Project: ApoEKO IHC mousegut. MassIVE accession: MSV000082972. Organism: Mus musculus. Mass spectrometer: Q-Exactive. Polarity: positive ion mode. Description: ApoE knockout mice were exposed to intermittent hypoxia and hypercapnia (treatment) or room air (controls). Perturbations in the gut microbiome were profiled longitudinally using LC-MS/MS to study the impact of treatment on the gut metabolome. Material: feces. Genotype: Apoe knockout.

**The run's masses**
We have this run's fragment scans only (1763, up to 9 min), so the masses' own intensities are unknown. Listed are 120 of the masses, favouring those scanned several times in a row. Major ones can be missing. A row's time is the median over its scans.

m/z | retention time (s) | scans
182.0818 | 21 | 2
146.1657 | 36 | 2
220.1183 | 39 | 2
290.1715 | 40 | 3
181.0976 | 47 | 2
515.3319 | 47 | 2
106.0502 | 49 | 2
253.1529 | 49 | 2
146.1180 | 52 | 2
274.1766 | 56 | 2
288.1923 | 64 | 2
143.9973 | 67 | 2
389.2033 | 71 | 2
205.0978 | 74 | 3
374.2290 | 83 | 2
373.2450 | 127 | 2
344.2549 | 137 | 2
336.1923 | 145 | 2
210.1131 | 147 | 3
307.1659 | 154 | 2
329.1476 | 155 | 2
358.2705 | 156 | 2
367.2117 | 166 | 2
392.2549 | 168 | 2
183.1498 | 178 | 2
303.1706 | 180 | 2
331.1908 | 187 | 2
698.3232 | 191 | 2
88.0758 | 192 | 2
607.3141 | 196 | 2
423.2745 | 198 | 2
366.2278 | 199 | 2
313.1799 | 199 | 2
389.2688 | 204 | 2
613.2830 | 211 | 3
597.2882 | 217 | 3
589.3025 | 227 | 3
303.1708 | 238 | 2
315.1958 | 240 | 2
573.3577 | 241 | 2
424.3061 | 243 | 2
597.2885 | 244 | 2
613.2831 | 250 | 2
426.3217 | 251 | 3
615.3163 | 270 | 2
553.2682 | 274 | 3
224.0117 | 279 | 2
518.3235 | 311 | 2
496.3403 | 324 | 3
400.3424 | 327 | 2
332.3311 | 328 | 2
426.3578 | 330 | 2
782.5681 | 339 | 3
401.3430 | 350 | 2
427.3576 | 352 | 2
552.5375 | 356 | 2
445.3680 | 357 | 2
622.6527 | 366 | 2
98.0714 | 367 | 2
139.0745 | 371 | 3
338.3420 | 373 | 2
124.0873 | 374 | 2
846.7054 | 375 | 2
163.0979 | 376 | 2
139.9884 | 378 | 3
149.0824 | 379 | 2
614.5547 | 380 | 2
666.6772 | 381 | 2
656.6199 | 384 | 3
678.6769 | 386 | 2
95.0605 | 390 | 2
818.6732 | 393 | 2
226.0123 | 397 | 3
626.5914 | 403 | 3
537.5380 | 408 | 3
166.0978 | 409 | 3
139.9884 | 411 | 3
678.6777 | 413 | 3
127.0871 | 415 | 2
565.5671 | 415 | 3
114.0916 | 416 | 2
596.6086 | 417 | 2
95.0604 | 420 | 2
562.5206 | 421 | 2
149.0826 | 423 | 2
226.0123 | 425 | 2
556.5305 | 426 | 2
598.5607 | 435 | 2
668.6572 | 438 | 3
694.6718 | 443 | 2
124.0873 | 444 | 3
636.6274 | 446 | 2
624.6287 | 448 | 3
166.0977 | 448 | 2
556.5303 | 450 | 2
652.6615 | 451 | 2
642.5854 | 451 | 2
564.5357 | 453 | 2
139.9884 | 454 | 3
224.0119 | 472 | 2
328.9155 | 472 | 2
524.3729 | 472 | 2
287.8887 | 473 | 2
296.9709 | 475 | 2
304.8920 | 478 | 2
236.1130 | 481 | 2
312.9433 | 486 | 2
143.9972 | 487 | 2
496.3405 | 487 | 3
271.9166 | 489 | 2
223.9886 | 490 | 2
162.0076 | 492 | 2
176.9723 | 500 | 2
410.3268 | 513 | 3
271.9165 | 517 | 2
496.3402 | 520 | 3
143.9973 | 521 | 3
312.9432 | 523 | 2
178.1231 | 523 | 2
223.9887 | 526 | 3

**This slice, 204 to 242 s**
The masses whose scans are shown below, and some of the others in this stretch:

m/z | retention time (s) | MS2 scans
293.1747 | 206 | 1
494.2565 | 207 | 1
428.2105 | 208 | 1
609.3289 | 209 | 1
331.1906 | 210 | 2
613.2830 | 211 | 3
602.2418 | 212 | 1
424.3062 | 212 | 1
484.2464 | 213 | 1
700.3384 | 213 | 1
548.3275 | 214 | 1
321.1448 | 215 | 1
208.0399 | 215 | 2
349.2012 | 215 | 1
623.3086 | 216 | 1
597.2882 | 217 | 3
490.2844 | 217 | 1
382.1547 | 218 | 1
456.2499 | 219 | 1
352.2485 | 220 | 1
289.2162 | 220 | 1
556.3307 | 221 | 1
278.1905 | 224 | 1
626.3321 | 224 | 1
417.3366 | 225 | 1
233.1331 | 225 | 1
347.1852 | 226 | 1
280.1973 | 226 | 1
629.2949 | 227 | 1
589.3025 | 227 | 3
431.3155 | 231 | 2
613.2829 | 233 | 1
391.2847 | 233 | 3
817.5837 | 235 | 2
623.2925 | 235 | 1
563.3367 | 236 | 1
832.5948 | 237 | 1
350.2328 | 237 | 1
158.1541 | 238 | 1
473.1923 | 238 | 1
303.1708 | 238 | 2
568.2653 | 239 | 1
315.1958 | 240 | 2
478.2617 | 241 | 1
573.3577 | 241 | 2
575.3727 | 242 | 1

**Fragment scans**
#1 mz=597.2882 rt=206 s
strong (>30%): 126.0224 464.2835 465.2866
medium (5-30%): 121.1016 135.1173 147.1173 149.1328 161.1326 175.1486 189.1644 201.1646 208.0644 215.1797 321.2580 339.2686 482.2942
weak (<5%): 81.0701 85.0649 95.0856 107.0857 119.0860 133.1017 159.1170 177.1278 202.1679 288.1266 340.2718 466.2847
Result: Ion formula C26H49N2O9S2+; adduct and structure open.

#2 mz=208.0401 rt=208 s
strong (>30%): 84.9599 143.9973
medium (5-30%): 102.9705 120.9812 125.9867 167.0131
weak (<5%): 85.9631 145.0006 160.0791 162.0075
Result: Probably not a sample metabolite as such: calcium adduct ion, CaC7H10N3O2+. (p = 0.80)

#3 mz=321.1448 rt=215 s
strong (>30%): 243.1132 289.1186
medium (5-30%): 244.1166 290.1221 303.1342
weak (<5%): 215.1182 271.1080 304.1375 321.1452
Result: C16H21N2O5+; most likely C16H20N2O5 as [M+H]+. No structure assigned. (p = 0.98).
Annotated peaks: 243.1132 C14H15N2O2+ (C2H6O3 lost) | 271.1080 C15H15N2O3+ | 289.1186 C15H17N2O4+ (CH4O lost) | 303.1342 C16H19N2O4+ (H2O lost) | 321.1452 C16H21N2O5+ (precursor)

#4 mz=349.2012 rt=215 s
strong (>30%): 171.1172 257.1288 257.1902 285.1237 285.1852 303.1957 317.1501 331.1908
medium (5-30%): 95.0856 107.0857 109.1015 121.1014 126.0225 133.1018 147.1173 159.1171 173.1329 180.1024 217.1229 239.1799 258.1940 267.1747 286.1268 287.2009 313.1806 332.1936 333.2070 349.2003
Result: C20H29O5+; most likely C20H28O5 as [M+H]+. No structure assigned. (p = 0.92).
Possible structures for C20H28O5 [M+H]+ (probability): Gibberellin A53, C=C1CC23CC1(O)CCC2C1(C)CCCC(C)(C(=O)O)C1C3C(=O)O (0.18) | other (0.82)
Annotated peaks: 95.0856 C7H11+ | 107.0857 C8H11+ | 109.1015 C8H13+ | 121.1014 C9H13+ | 133.1018 C10H13+ | 147.1173 C11H15+ | 159.1171 C12H15+ | 171.1172 C13H15+ | 173.1329 C13H17+ | 217.1229 C14H17O2+ | 239.1799 C18H23+ | 257.1902 C18H25O+ (C2H4O4 lost) | 267.1747 C19H23O+ | 285.1852 C19H25O2+ (CH2O2 + H2O lost) | 287.2009 C19H27O2+ (CH2O3 lost) | 303.1957 C19H27O3+ (CH2O2 lost) | 313.1806 C20H25O3+ (2 H2O lost) | 331.1908 C20H27O4+ (H2O lost) | 349.2003 C20H29O5+ (precursor)

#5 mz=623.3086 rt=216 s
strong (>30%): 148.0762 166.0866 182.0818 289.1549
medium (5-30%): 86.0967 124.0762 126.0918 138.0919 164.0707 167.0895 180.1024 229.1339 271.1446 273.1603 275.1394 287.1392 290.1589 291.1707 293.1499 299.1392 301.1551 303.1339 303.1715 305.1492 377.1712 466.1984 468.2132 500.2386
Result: C33H43N4O8+; most likely C33H42N4O8 as [M+H]+. No structure assigned. (p = 0.78).
Annotated peaks: 86.0967 C5H12N+ | 124.0762 C7H10NO+ | 126.0918 C7H12NO+ | 138.0919 C8H12NO+ | 148.0762 C9H10NO+ | 164.0707 C9H10NO2+ | 166.0866 C9H12NO2+ | 180.1024 C10H14NO2+ | 182.0818 C9H12NO3+ | 229.1339 C14H17N2O+ | 271.1446 C16H19N2O2+ | 273.1603 C16H21N2O2+ | 275.1394 C15H19N2O3+ | 287.1392 C16H19N2O3+ | 289.1549 C16H21N2O3+ | 291.1707 C16H23N2O3+ | 293.1499 C15H21N2O4+ | 299.1392 C17H19N2O3+ | 301.1551 C17H21N2O3+ | 303.1339 C16H19N2O4+ | 303.1715 C17H23N2O3+ | 305.1492 C16H21N2O4+ | 377.1712 C19H25N2O6+ | 466.1984 C25H28N3O6+ | 468.2132 C25H30N3O6+ | 500.2386 C26H34N3O7+

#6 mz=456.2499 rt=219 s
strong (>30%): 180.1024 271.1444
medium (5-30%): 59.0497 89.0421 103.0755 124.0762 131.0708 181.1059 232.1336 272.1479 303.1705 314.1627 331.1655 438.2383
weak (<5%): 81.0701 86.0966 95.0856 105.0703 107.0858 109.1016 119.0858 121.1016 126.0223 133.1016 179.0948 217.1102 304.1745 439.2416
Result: Ion formula C25H34N3O5+; adduct and structure open. (p = 0.92).
Annotated peaks: 59.0497 C3H7O+ | 103.0755 C5H11O2+ | 124.0762 C7H10NO+ | 131.0708 C6H11O3+ | 180.1024 C10H14NO2+ | 232.1336 C14H18NO2+ | 271.1444 C16H19N2O2+ | 303.1705 C17H23N2O3+ | 331.1655 C18H23N2O4+ | 438.2383 C25H32N3O4+ (H2O lost)

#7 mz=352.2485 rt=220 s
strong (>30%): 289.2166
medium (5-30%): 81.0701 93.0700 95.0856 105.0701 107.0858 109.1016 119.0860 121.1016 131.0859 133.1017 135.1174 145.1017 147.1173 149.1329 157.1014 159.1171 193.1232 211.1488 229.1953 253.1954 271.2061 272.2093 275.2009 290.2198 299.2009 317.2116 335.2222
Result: C20H34NO4+; most likely C20H30O4 as [M+NH4]+. No structure assigned. (p = 0.98).
Annotated peaks: 81.0701 C6H9+ | 93.0700 C7H9+ | 95.0856 C7H11+ | 105.0701 C8H9+ | 107.0858 C8H11+ | 109.1016 C8H13+ | 119.0860 C9H11+ | 121.1016 C9H13+ | 131.0859 C10H11+ | 133.1017 C10H13+ | 135.1174 C10H15+ | 145.1017 C11H13+ | 147.1173 C11H15+ | 149.1329 C11H17+ | 157.1014 C12H13+ | 159.1171 C12H15+ | 193.1232 C12H17O2+ | 229.1953 C17H25+ | 253.1954 C19H25+ | 271.2061 C19H27O+ | 275.2009 C18H27O2+ (C2H7NO2 lost) | 289.2166 C19H29O2+ (CH5NO2 lost) | 299.2009 C20H27O2+ (2 H2O + NH3 lost) | 317.2116 C20H29O3+ (H2O + NH3 lost) | 335.2222 C20H31O4+ (NH3 lost)

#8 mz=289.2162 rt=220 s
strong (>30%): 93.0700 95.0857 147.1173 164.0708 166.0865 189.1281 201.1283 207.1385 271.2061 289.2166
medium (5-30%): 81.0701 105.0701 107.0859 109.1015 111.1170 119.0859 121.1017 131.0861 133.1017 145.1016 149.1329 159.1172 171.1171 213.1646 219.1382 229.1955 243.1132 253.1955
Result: Precursor ion composition C19H29O2+; no structure assigned.
Annotated peaks: 81.0701 C6H9+ | 93.0700 C7H9+ | 95.0857 C7H11+ | 105.0701 C8H9+ | 107.0859 C8H11+ | 109.1015 C8H13+ | 111.1170 C8H15+ | 119.0859 C9H11+ | 121.1017 C9H13+ | 131.0861 C10H11+ | 133.1017 C10H13+ | 145.1016 C11H13+ | 147.1173 C11H15+ | 149.1329 C11H17+ | 159.1172 C12H15+ | 171.1171 C13H15+ | 189.1281 C13H17O+ | 201.1283 C14H17O+ (C5H12O lost) | 207.1385 C13H19O2+ (C6H10 lost) | 213.1646 C16H21+ (C3H8O2 lost) | 219.1382 C14H19O2+ (C5H10 lost) | 229.1955 C17H25+ (C2H4O2 lost) | 253.1955 C19H25+ (2 H2O lost) | 271.2061 C19H27O+ (H2O lost) | 289.2166 C19H29O2+ (precursor)

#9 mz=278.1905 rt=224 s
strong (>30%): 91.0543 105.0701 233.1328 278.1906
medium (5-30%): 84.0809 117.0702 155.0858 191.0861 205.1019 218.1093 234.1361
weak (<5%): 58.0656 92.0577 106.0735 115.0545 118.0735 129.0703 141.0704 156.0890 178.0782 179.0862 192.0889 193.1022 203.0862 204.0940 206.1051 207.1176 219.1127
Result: Level 2: Amitriptyline | C20H23N | [M+H]+ | c12ccccc1CCc1ccccc1C2=CCCN(C)C. Belongs to Dibenzocycloheptenes.
Annotated peaks: 58.0656 C3H8N+ dimethyliminium | 84.0809 C5H10N+ | 91.0543 C7H7+ benzyl/tropylium | 105.0701 C8H9+ | 115.0545 C9H7+ | 117.0702 C9H9+ | 129.0703 C10H9+ | 141.0704 C11H9+ | 155.0858 C12H11+ | 179.0862 C14H11+ (C6H13N lost) | 191.0861 C15H11+ (C5H13N lost) | 193.1022 C15H13+ (C5H11N lost) | 205.1019 C16H13+ (*C=C1c2ccccc2CCc2ccccc21) | 207.1176 C16H15+ (*C=C1c2ccccc2CCc2ccccc21) | 218.1093 C17H14+• | 233.1328 C18H17+ (C2H7N lost) | 278.1906 C20H24N+ (precursor)

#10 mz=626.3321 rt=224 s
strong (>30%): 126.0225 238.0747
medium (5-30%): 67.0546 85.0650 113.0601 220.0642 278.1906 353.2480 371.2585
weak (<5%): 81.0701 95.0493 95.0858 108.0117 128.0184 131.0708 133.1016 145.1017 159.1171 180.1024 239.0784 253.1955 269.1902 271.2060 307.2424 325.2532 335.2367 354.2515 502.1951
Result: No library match. No confident formula. By mass alone: 113.0601 C6H9O2+, 85.0650 C5H9O+, 67.0546 C5H7+.

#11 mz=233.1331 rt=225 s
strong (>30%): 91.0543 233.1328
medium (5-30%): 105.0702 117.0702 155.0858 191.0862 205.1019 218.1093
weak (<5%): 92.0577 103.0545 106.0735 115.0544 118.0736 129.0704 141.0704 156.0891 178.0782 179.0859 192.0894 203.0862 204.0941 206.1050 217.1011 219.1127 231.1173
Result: Ion formula C18H17+; adduct and structure open. (p = 1.00).
Annotated peaks: 91.0543 C7H7+ | 105.0702 C8H9+ | 117.0702 C9H9+ | 129.0704 C10H9+ | 155.0858 C12H11+ (C6H6 lost) | 191.0862 C15H11+ (C3H6 lost) | 203.0862 C16H11+ (C2H6 lost) | 204.0941 C16H12+• | 205.1019 C16H13+ (C2H4 lost) | 218.1093 C17H14+• | 233.1328 C18H17+ (precursor)

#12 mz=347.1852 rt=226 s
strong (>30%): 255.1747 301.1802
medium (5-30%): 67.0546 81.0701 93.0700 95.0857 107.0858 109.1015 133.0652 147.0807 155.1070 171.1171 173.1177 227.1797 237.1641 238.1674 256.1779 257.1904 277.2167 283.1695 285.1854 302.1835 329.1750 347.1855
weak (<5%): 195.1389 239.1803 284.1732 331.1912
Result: Ion formula C20H27O5+; adduct and structure open. (p = 1.00).
Annotated peaks: 67.0546 C5H7+ | 81.0701 C6H9+ | 93.0700 C7H9+ | 95.0857 C7H11+ | 107.0858 C8H11+ | 109.1015 C8H13+ | 133.0652 C9H9O+ | 147.0807 C10H11O+ | 155.1070 C9H15O2+ | 171.1171 C13H15+ | 173.1177 C9H17O3+ | 195.1389 C12H19O2+ | 227.1797 C17H23+ | 237.1641 C18H21+ | 239.1803 C18H23+ | 255.1747 C18H23O+ (C2H4O4 lost) | 257.1904 C18H25O+ (C2H2O4 lost) | 283.1695 C19H23O2+ (CH2O2 + H2O lost) | 285.1854 C19H25O2+ (CH2O3 lost) | 301.1802 C19H25O3+ (CH2O2 lost) | 329.1750 C20H25O4+ (H2O lost) | 347.1855 C20H27O5+ (precursor)

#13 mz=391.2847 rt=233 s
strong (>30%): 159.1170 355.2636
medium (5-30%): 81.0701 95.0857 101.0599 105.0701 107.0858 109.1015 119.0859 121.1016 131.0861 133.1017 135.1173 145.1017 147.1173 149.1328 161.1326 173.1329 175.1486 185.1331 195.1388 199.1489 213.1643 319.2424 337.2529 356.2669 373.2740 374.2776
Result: C24H39O4+; most likely C24H38O4 as [M+H]+. No structure assigned. (p = 0.81).
Possible structures for C24H38O4 [M+H]+ (probability): 3beta,6beta-Dihydroxychol-4-en-24-oic Acid, CC(CCC(=O)O)C1CCC2C3CC(O)C4=CC(O)CCC4(C)C3CCC12C (0.06) | 3beta,7beta-Dihydroxychol-5-en-24-oic Acid, CC(CCC(=O)O)C1CCC2C3C(O)C=C4CC(O)CCC4(C)C3CCC12C (0.06) | other (0.88)
Annotated peaks: 81.0701 C6H9+ | 95.0857 C7H11+ | 101.0599 C5H9O2+ | 105.0701 C8H9+ | 107.0858 C8H11+ | 109.1015 C8H13+ | 119.0859 C9H11+ | 121.1016 C9H13+ | 131.0861 C10H11+ | 133.1017 C10H13+ | 135.1173 C10H15+ | 145.1017 C11H13+ | 147.1173 C11H15+ | 149.1328 C11H17+ | 159.1170 C12H15+ | 161.1326 C12H17+ | 173.1329 C13H17+ | 175.1486 C13H19+ | 185.1331 C14H17+ | 195.1388 C12H19O2+ | 199.1489 C15H19+ | 213.1643 C16H21+ | 319.2424 C24H31+ | 337.2529 C24H33O+ (3 H2O lost) | 355.2636 C24H35O2+ (2 H2O lost) | 373.2740 C24H37O3+ (H2O lost)

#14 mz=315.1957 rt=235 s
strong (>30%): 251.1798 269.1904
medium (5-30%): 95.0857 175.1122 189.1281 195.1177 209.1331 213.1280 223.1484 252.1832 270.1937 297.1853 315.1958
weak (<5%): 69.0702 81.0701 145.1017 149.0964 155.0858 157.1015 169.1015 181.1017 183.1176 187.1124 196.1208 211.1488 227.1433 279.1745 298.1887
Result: Ion formula C20H27O3+; adduct and structure open. (p = 1.00).
Annotated peaks: 81.0701 C6H9+ | 95.0857 C7H11+ | 157.1015 C12H13+ | 175.1122 C12H15O+ | 181.1017 C14H13+ | 183.1176 C14H15+ | 189.1281 C13H17O+ | 195.1177 C15H15+ | 209.1331 C16H17+ | 213.1280 C15H17O+ | 223.1484 C17H19+ (C3H8O3 lost) | 251.1798 C19H23+ (CH2O2 + H2O lost) | 269.1904 C19H25O+ (CH2O2 lost) | 279.1745 C20H23O+ (2 H2O lost) | 297.1853 C20H25O2+ (H2O lost) | 315.1958 C20H27O3+ (precursor)

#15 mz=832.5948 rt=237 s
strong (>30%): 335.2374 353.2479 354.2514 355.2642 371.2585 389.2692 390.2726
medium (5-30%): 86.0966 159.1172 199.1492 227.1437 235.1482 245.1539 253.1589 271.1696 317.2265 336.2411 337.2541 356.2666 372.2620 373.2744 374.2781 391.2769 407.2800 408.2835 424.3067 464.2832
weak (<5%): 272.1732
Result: Best ion formula, uncertain: C48H82NO10+. (p = 0.52).
Annotated peaks: 159.1172 C12H15+ | 199.1492 C15H19+ | 227.1437 C16H19O+ | 235.1482 C18H19+ | 245.1539 C16H21O2+ | 253.1589 C18H21O+ | 271.1696 C18H23O2+ | 317.2265 C24H29+ | 335.2374 C24H31O+ | 337.2541 C24H33O+ | 353.2479 C24H33O2+ | 355.2642 C24H35O2+ | 371.2585 C24H35O3+ | 373.2744 C24H37O3+ | 389.2692 C24H37O4+ | 407.2800 C24H39O5+ | 408.2835 C31H36+• | 424.3067 C24H42NO5+

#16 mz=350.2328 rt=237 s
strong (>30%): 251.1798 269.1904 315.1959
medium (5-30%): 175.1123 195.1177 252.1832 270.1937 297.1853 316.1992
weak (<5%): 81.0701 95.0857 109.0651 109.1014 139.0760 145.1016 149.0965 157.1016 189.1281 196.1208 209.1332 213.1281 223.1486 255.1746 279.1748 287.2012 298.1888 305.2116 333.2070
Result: Tentatively CC(C)(O)c1ccc2c(c1)C(O)CC1C(C)(C(=O)O)CCCC21C or a related isomer (C20H28O4, [M+NH4]+). (p = 0.65).
Possible structures for C20H28O4 [M+NH4]+ (probability): CC(C)(O)c1ccc2c(c1)C(O)CC1C(C)(C(=O)O)CCCC21C (0.28) | CC(CO)c1ccc2c(c1)C(O)CC1C(C)(C(=O)O)CCCC21C (0.12) | 1beta,7beta-Dihydroxydehydroabietic acid, CC(C)c1ccc2c(c1)C(O)CC1C(C)(C(=O)O)CCC(O)C21C (0.05) | CC(C)(O)c1ccc2c(c1)CCC1C(C)(C(=O)O)CCC(O)C21C (0.03) | CC(O)(CO)c1ccc2c(c1)CCC1C(C)(C(=O)O)CCCC21C (0.03) | other (0.49)
Annotated peaks: 95.0857 C7H11+ | 175.1123 C12H15O+ | 251.1798 C19H23+ | 269.1904 C19H25O+ | 297.1853 C20H25O2+ (2 H2O + NH3 lost) | 305.2116 C19H29O3+ (CH3NO lost) | 315.1959 C20H27O3+ (H2O + NH3 lost)

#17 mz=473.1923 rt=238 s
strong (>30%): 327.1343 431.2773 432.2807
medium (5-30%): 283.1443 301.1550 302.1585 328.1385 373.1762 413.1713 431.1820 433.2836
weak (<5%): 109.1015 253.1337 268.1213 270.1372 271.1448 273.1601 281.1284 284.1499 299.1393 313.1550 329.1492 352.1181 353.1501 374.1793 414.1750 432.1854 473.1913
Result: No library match. No confident formula. Neutral losses: C2H2O to 431.1820, C2H4O2 to 413.1713, C6H10O4 to 327.1343.

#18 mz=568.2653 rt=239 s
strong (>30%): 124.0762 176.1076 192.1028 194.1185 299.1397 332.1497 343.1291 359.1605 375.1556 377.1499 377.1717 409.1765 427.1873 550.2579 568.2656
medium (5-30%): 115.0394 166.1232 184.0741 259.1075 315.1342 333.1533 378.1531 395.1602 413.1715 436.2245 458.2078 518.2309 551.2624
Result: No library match. Tentative formulas, best first: C30H38N3O8+ 0.45. Neutral losses: C5H8O4 to 436.2245. By mass alone: 166.1232 C10H16NO+, 124.0762 C7H10NO+, 115.0394 C5H7O3+.

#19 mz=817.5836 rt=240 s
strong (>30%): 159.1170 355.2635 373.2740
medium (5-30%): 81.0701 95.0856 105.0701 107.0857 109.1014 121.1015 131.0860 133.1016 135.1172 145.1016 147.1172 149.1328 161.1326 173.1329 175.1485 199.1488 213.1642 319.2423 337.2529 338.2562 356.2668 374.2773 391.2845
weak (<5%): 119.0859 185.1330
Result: Ion formula C48H81O10+; adduct and structure open. (p = 1.00). Likely class: Steroids and steroid derivatives.
Annotated peaks: 81.0701 C6H9+ | 95.0856 C7H11+ | 105.0701 C8H9+ | 107.0857 C8H11+ | 109.1014 C8H13+ | 119.0859 C9H11+ | 121.1015 C9H13+ | 131.0860 C10H11+ | 133.1016 C10H13+ | 135.1172 C10H15+ | 145.1016 C11H13+ | 147.1172 C11H15+ | 149.1328 C11H17+ | 159.1170 C12H15+ | 161.1326 C12H17+ | 173.1329 C13H17+ | 175.1485 C13H19+ | 185.1330 C14H17+ | 199.1488 C15H19+ | 213.1642 C16H21+ | 319.2423 C24H31+ | 337.2529 C24H33O+ | 355.2635 C24H35O2+ | 373.2740 C24H37O3+ | 391.2845 C24H39O4+

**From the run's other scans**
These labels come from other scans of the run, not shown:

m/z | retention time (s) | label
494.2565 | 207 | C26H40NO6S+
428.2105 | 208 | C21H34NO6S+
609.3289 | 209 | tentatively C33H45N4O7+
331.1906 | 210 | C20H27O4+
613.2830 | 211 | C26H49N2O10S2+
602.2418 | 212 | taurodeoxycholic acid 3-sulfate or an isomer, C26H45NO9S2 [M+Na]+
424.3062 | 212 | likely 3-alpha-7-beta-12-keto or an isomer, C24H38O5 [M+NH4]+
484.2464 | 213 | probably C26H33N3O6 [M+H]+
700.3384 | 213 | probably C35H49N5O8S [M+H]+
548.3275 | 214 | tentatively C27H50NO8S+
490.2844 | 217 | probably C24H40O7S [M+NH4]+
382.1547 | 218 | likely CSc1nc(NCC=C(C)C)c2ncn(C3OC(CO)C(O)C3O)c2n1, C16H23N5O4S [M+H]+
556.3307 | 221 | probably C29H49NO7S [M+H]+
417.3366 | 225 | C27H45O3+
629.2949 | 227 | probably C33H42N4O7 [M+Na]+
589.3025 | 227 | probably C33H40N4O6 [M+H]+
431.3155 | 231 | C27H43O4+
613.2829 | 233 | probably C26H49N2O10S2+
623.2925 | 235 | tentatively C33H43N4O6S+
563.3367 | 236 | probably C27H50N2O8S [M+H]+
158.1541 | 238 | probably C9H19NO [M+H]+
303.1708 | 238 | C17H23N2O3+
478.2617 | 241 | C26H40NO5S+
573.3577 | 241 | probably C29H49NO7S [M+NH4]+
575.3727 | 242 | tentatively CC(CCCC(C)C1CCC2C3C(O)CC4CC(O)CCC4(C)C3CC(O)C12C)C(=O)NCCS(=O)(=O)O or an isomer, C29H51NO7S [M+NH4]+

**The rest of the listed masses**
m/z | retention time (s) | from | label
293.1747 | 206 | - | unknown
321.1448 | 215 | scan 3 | probably C16H20N2O5 [M+H]+
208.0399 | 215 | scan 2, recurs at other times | probably a calcium adduct ion (perhaps background, or a peak's tail)
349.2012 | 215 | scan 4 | probably C20H28O5 [M+H]+
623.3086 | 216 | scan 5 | probably C33H42N4O8 [M+H]+
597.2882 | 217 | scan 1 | probably C26H49N2O9S2+
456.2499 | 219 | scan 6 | C25H34N3O5+
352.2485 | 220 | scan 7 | probably C20H30O4 [M+NH4]+
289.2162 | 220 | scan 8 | C19H29O2+
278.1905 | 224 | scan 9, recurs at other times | putatively Amitriptyline, C20H23N [M+H]+ (perhaps background, or a peak's tail)
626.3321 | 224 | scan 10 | unknown
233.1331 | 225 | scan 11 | C18H17+
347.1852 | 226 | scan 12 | C20H27O5+
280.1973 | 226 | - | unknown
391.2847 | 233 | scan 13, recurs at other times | probably C24H38O4 [M+H]+ (perhaps background, or a peak's tail)
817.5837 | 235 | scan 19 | C48H81O10+
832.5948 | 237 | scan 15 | tentatively C48H82NO10+
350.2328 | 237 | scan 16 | tentatively CC(C)(O)c1ccc2c(c1)C(O)CC1C(C)(C(=O)O)CCCC21C or an isomer, C20H28O4 [M+NH4]+
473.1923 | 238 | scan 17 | unknown
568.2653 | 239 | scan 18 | unknown
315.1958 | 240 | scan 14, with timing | probably [M+H-H2O]+ of the molecule that gives 350.2328 (C20H28O4)

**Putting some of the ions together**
- At 237 s, 2 masses probably come from one molecule, tentatively CC(C)(O)c1ccc2c(c1)C(O)CC1C(C)(C(=O)O)CCCC21C or an isomer (C20H28O4): 350.2328 [M+NH4]+ and 315.1958 [M+H-H2O]+.